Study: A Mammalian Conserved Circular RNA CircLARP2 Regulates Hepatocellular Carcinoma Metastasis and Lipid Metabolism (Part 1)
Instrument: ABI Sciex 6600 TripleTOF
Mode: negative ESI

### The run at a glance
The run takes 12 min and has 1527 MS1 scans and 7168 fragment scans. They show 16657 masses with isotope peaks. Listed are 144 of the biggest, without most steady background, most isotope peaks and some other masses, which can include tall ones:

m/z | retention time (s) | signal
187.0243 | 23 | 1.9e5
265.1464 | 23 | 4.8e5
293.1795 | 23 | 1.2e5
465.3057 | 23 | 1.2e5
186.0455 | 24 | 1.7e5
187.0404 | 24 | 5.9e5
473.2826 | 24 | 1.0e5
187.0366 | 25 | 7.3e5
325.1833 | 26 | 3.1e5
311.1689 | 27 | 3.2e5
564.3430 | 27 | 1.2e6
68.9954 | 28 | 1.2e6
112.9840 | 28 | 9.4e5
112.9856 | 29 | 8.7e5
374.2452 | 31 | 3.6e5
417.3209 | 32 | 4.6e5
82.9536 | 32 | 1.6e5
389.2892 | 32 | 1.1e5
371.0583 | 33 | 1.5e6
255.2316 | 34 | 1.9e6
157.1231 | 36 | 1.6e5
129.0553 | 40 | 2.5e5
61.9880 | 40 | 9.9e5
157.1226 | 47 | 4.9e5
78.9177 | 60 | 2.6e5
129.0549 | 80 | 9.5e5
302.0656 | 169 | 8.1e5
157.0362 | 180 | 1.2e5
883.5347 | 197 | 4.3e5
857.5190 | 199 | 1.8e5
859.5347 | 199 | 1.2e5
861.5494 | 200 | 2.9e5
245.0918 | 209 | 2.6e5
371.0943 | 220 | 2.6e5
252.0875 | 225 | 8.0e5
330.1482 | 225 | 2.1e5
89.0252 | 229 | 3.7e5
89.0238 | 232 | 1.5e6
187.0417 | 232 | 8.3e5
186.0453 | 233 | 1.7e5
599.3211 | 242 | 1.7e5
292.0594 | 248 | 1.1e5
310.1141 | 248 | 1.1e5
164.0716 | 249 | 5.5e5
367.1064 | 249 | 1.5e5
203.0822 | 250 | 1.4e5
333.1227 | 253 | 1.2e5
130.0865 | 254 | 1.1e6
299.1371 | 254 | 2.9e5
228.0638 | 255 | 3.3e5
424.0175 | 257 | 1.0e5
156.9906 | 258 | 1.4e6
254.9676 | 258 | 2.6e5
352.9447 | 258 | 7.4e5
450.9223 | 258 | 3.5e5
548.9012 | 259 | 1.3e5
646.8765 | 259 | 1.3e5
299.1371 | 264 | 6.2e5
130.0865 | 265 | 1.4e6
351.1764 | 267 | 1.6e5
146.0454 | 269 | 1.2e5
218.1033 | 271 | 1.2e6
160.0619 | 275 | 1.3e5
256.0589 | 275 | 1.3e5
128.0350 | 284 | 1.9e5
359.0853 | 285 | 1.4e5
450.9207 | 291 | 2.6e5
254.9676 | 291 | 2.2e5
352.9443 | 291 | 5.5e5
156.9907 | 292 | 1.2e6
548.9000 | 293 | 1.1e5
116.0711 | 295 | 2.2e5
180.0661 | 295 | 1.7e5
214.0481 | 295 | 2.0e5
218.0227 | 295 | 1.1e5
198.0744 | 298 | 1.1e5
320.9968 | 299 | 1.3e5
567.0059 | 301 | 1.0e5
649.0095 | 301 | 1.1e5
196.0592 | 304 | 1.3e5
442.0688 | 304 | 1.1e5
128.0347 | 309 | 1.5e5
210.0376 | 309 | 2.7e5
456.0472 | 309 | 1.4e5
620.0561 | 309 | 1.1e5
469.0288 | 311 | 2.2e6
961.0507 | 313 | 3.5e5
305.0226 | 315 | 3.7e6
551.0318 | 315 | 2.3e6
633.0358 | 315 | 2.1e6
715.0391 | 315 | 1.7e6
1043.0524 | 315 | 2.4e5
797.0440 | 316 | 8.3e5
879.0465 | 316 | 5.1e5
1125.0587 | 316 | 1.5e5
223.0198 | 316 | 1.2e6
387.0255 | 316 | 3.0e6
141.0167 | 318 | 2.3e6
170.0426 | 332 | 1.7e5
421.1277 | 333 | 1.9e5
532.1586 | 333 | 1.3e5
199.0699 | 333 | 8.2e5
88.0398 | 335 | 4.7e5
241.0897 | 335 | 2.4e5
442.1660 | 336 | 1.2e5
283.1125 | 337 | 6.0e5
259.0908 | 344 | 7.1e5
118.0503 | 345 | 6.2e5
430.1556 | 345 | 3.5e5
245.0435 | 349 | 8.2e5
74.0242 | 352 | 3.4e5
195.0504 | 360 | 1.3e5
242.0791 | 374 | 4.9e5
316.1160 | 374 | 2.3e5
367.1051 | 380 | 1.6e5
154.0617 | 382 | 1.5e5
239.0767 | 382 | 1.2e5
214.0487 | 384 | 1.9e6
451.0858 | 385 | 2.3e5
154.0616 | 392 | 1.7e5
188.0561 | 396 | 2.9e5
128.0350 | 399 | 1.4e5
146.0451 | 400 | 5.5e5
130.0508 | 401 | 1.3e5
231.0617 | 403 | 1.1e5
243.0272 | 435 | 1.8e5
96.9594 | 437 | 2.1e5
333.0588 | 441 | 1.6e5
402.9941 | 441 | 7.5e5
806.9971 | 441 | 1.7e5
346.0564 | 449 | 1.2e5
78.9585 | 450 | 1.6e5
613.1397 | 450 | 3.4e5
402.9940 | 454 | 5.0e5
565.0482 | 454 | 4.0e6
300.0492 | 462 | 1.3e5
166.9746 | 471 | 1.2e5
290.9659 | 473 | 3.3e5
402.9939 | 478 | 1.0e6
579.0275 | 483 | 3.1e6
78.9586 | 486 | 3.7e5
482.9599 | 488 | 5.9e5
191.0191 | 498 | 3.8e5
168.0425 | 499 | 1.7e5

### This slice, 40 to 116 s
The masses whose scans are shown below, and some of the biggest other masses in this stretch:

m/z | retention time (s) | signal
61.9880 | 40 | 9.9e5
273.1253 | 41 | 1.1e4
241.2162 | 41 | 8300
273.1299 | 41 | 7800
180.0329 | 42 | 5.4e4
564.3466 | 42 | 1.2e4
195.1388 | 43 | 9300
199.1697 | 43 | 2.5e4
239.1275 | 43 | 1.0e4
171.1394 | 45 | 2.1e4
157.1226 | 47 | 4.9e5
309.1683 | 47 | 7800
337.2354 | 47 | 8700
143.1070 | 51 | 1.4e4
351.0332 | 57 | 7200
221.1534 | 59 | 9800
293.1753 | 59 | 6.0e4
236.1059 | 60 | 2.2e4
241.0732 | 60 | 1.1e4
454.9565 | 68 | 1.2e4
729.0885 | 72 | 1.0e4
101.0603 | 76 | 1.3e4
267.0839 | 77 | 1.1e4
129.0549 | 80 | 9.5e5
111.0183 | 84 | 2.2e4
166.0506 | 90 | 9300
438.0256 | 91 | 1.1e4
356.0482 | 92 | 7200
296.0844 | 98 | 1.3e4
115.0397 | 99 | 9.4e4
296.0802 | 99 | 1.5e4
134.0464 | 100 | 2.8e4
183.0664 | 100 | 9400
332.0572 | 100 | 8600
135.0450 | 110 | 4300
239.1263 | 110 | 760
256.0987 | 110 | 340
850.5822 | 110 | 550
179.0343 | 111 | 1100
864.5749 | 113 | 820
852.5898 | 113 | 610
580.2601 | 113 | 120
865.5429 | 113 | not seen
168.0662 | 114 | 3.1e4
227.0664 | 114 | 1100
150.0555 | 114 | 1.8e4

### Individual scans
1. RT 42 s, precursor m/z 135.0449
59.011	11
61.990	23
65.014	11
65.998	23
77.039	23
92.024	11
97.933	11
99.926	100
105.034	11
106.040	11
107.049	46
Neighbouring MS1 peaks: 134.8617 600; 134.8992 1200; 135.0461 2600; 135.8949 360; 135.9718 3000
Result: Ion formula C8H7O2-; adduct and structure open. Some main peaks are unassigned, so the spectrum may be mixed.

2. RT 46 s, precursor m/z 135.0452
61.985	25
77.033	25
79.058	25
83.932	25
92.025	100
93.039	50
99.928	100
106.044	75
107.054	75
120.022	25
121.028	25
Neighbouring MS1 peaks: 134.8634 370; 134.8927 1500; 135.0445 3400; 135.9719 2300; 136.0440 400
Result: Likely formula C8H8O2 ([M-H]-, ion C8H7O2-). Some main peaks are unassigned, so the spectrum may be mixed.

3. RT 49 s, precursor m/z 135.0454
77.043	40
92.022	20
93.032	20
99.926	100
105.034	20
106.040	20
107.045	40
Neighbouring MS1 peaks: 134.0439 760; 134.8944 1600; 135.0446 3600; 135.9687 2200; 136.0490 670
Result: Likely formula C8H8O2 ([M-H]-, ion C8H7O2-). Some main peaks are unassigned, so the spectrum may be mixed.

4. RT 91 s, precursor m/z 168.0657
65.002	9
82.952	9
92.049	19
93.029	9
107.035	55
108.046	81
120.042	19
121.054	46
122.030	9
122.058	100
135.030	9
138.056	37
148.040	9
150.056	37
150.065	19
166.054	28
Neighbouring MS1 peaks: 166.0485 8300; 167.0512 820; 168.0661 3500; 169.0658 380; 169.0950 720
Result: Best ion formula, uncertain: C8H10NO3-. Another ion of the same compound would help confirm this.
Peaks: 150.056 C8H8NO2- (loss of H2O); 138.056 C7H8NO2- (loss of CH2O); 108.046 C6H6NO- (loss of C2H4O2); 92.049 C6H6N- (loss of C2H4O3)

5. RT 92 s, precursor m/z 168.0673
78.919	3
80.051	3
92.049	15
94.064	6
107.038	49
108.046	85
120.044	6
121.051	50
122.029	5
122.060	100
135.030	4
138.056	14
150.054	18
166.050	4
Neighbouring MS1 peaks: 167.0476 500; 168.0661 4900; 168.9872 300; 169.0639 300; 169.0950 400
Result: C8H11NO3, seen as [M-H]-. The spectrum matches pyridoxine, Cc1ncc(CO)c(CO)c1O (MSI level 2).
Peaks: 138.056 C7H8NO2- (loss of CH2O); 122.060 C7H8NO- (loss of CH2O2); 108.046 C6H6NO- (loss of C2H4O2); 92.049 C6H6N- (loss of C2H4O3); 80.051 C5H6N- (loss of C3H4O3)

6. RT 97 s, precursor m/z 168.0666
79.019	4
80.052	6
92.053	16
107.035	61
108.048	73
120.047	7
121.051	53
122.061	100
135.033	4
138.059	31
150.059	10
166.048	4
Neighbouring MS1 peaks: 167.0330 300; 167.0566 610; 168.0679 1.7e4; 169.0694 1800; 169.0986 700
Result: Ion formula C8H10NO3-; adduct and structure open. Another ion of the same compound would help confirm this. Some main peaks are unassigned, so the spectrum may be mixed.

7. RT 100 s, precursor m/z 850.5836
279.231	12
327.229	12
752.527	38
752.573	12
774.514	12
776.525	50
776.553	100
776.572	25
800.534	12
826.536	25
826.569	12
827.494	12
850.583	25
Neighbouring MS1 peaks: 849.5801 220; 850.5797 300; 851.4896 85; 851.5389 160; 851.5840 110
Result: Best ion formula, uncertain: C44H85NO12P-.

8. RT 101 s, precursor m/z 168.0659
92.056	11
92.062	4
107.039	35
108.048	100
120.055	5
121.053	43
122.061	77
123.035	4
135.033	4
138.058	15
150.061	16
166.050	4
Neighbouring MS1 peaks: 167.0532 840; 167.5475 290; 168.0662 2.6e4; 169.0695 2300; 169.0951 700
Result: Best ion formula, uncertain: C8H10NO3-. Another ion of the same compound would help confirm this. Some main peaks are unassigned, so the spectrum may be mixed.

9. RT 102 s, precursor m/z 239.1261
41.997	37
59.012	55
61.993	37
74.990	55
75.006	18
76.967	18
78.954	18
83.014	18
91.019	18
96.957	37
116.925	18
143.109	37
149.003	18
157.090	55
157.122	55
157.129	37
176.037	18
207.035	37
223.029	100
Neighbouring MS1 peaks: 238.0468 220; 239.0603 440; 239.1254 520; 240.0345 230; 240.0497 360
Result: Low-mass fragments fit 143.109 C8H15O2-. The spectrum may be mixed.

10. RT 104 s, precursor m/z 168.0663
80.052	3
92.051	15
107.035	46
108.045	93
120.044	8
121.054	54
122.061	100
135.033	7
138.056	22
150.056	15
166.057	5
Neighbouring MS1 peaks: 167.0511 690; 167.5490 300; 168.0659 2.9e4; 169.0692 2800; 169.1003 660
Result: Putatively pyridoxine (C8H11NO3, [M-H]-): Cc1ncc(CO)c(CO)c1O.
Peaks: 150.056 C8H8NO2- (loss of H2O); 138.056 C7H8NO2- (loss of CH2O); 122.061 C7H8NO- (loss of CH2O2); 108.045 C6H6NO- (loss of C2H4O2); 92.051 C6H6N- (loss of C2H4O3); 80.052 C5H6N- (loss of C3H4O3)

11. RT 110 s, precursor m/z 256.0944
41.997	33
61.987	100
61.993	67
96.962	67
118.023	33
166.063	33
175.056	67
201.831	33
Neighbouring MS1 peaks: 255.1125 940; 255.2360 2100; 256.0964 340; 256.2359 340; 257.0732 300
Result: Ion formula C10H14N3O5-; adduct and structure open. Another ion of the same compound would help confirm this. Some main peaks are unassigned, so the spectrum may be mixed. The spectrum may be mixed.

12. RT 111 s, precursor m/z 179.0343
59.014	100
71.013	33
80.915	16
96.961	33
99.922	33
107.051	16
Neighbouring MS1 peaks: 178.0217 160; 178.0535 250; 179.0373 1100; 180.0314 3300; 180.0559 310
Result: Best ion formula, uncertain: C9H7O4-.
Peaks: 107.051 C7H7O- (loss of C2O3); 71.013 C3H3O2-; 59.014 C2H3O2-
Ranked candidates for C9H8O4 [M-H]-: 4-(2,5-dioxocyclopent-3-en-1-yl)-2-oxobutanal, O=CC(=O)CCC1C(=O)C=CC1=O 0.27; 2-(6-oxo-4,5-dihydrocyclopenta[b]furan-4-yl)acetic acid, O=C(O)CC1CC(=O)c2occc21 0.09; other 0.64

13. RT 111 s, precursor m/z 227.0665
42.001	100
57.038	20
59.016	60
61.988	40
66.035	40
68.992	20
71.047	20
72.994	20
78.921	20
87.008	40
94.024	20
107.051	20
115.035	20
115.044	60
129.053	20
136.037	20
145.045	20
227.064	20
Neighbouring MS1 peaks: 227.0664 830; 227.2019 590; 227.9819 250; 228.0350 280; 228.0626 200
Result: Ion formula C9H11N2O5-; adduct and structure open. A better scan would help confirm this. Some main peaks are unassigned, so the spectrum may be mixed. The spectrum may be mixed.

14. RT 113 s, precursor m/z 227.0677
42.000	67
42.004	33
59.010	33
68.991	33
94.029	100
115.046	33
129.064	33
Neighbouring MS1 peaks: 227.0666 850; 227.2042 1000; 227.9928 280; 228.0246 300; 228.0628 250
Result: Best ion formula, uncertain: C9H11N2O5-. The spectrum may be mixed.
Peaks: 94.029 C5H4NO-; 42.000 CNO-
Ranked candidates for C9H12N2O5 [M-H]-: O=c1[nH]cc(C2CC(O)C(CO)O2)c(=O)[nH]1 0.20; other 0.80

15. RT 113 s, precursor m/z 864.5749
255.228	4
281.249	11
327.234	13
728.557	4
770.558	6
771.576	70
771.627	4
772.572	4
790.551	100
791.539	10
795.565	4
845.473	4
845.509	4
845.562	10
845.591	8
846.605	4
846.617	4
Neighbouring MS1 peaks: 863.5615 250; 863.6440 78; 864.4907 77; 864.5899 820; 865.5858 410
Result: Tentatively the lipid PE 42:6 (C47H82NO8P, [M+HCOO]-).
Peaks: 327.234 C22H31O2-; 281.249 C18H33O2-

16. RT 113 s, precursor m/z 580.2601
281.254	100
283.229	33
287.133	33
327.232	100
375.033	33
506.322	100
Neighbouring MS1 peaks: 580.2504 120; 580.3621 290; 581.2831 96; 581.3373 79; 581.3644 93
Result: Best ion formula, uncertain: C33H34F4N3O2-.

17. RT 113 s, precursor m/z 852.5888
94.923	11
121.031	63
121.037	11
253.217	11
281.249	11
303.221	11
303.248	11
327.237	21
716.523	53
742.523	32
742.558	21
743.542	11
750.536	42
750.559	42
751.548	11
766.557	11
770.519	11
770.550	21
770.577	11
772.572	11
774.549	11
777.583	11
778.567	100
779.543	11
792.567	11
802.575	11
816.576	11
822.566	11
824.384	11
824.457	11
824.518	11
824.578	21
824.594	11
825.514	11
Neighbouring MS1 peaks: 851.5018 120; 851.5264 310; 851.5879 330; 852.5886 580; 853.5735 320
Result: Precursor loses CO to 824.594, C2H4O2 to 792.567.

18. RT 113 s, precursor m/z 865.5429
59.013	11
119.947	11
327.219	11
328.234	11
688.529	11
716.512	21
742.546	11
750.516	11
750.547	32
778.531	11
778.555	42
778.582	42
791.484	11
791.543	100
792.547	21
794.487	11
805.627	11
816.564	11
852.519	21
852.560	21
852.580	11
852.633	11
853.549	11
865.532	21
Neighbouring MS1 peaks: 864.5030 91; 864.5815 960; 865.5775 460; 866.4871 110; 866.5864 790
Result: Precursor loses C2H2O3 to 791.543. Low-mass fragments fit 59.013 C2H3O2-.

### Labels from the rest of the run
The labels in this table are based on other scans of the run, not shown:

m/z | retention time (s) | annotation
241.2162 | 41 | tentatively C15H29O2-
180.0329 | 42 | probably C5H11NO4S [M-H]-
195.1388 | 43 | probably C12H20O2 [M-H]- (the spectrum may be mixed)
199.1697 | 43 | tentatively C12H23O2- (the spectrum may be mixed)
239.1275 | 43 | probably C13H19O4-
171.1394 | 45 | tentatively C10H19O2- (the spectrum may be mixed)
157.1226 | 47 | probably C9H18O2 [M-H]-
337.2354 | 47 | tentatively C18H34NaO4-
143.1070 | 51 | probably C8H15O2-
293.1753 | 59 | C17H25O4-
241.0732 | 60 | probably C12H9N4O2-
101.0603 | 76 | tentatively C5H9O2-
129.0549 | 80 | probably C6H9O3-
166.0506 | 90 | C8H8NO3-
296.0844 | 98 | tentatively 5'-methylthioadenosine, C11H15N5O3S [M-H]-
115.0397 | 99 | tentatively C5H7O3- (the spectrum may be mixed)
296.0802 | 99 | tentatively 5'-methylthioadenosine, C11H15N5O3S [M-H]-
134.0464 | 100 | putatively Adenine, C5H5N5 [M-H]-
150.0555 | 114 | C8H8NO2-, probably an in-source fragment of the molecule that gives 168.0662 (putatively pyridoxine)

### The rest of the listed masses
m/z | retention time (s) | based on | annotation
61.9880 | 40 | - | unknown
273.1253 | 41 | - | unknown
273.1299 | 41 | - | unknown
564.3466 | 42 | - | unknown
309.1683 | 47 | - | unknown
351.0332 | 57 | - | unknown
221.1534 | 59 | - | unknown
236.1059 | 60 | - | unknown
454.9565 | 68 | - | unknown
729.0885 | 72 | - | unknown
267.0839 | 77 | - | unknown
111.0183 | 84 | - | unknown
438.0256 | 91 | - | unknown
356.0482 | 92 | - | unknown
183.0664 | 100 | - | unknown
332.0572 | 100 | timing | probably [M+Cl]- of the molecule that gives 296.0802 (tentatively 5'-methylthioadenosine)
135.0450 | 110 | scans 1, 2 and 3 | probably C8H8O2 [M-H]- (the spectrum may be mixed)
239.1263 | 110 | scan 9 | unknown
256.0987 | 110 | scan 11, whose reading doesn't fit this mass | unknown
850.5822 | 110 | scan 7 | tentatively C44H85NO12P-
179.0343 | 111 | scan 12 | tentatively C9H7O4-
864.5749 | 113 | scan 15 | tentatively PE 42:6, C47H82NO8P [M+HCOO]-
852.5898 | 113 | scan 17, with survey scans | probably an isotope peak of 850.5948
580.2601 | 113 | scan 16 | tentatively C33H34F4N3O2-
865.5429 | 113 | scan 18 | unknown
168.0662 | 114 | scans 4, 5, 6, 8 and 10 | putatively pyridoxine, C8H11NO3 [M-H]-
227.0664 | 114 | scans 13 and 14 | probably C9H11N2O5- (the spectrum may be mixed)

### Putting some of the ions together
- At 99 s, 2 masses probably come from one molecule, tentatively 5'-methylthioadenosine (C11H15N5O3S): 296.0802 [M-H]- and 332.0572 [M+Cl]-.
- At 114 s, 2 masses probably come from one molecule, putatively pyridoxine (C8H11NO3): 168.0662 [M-H]- and 150.0555 fragment.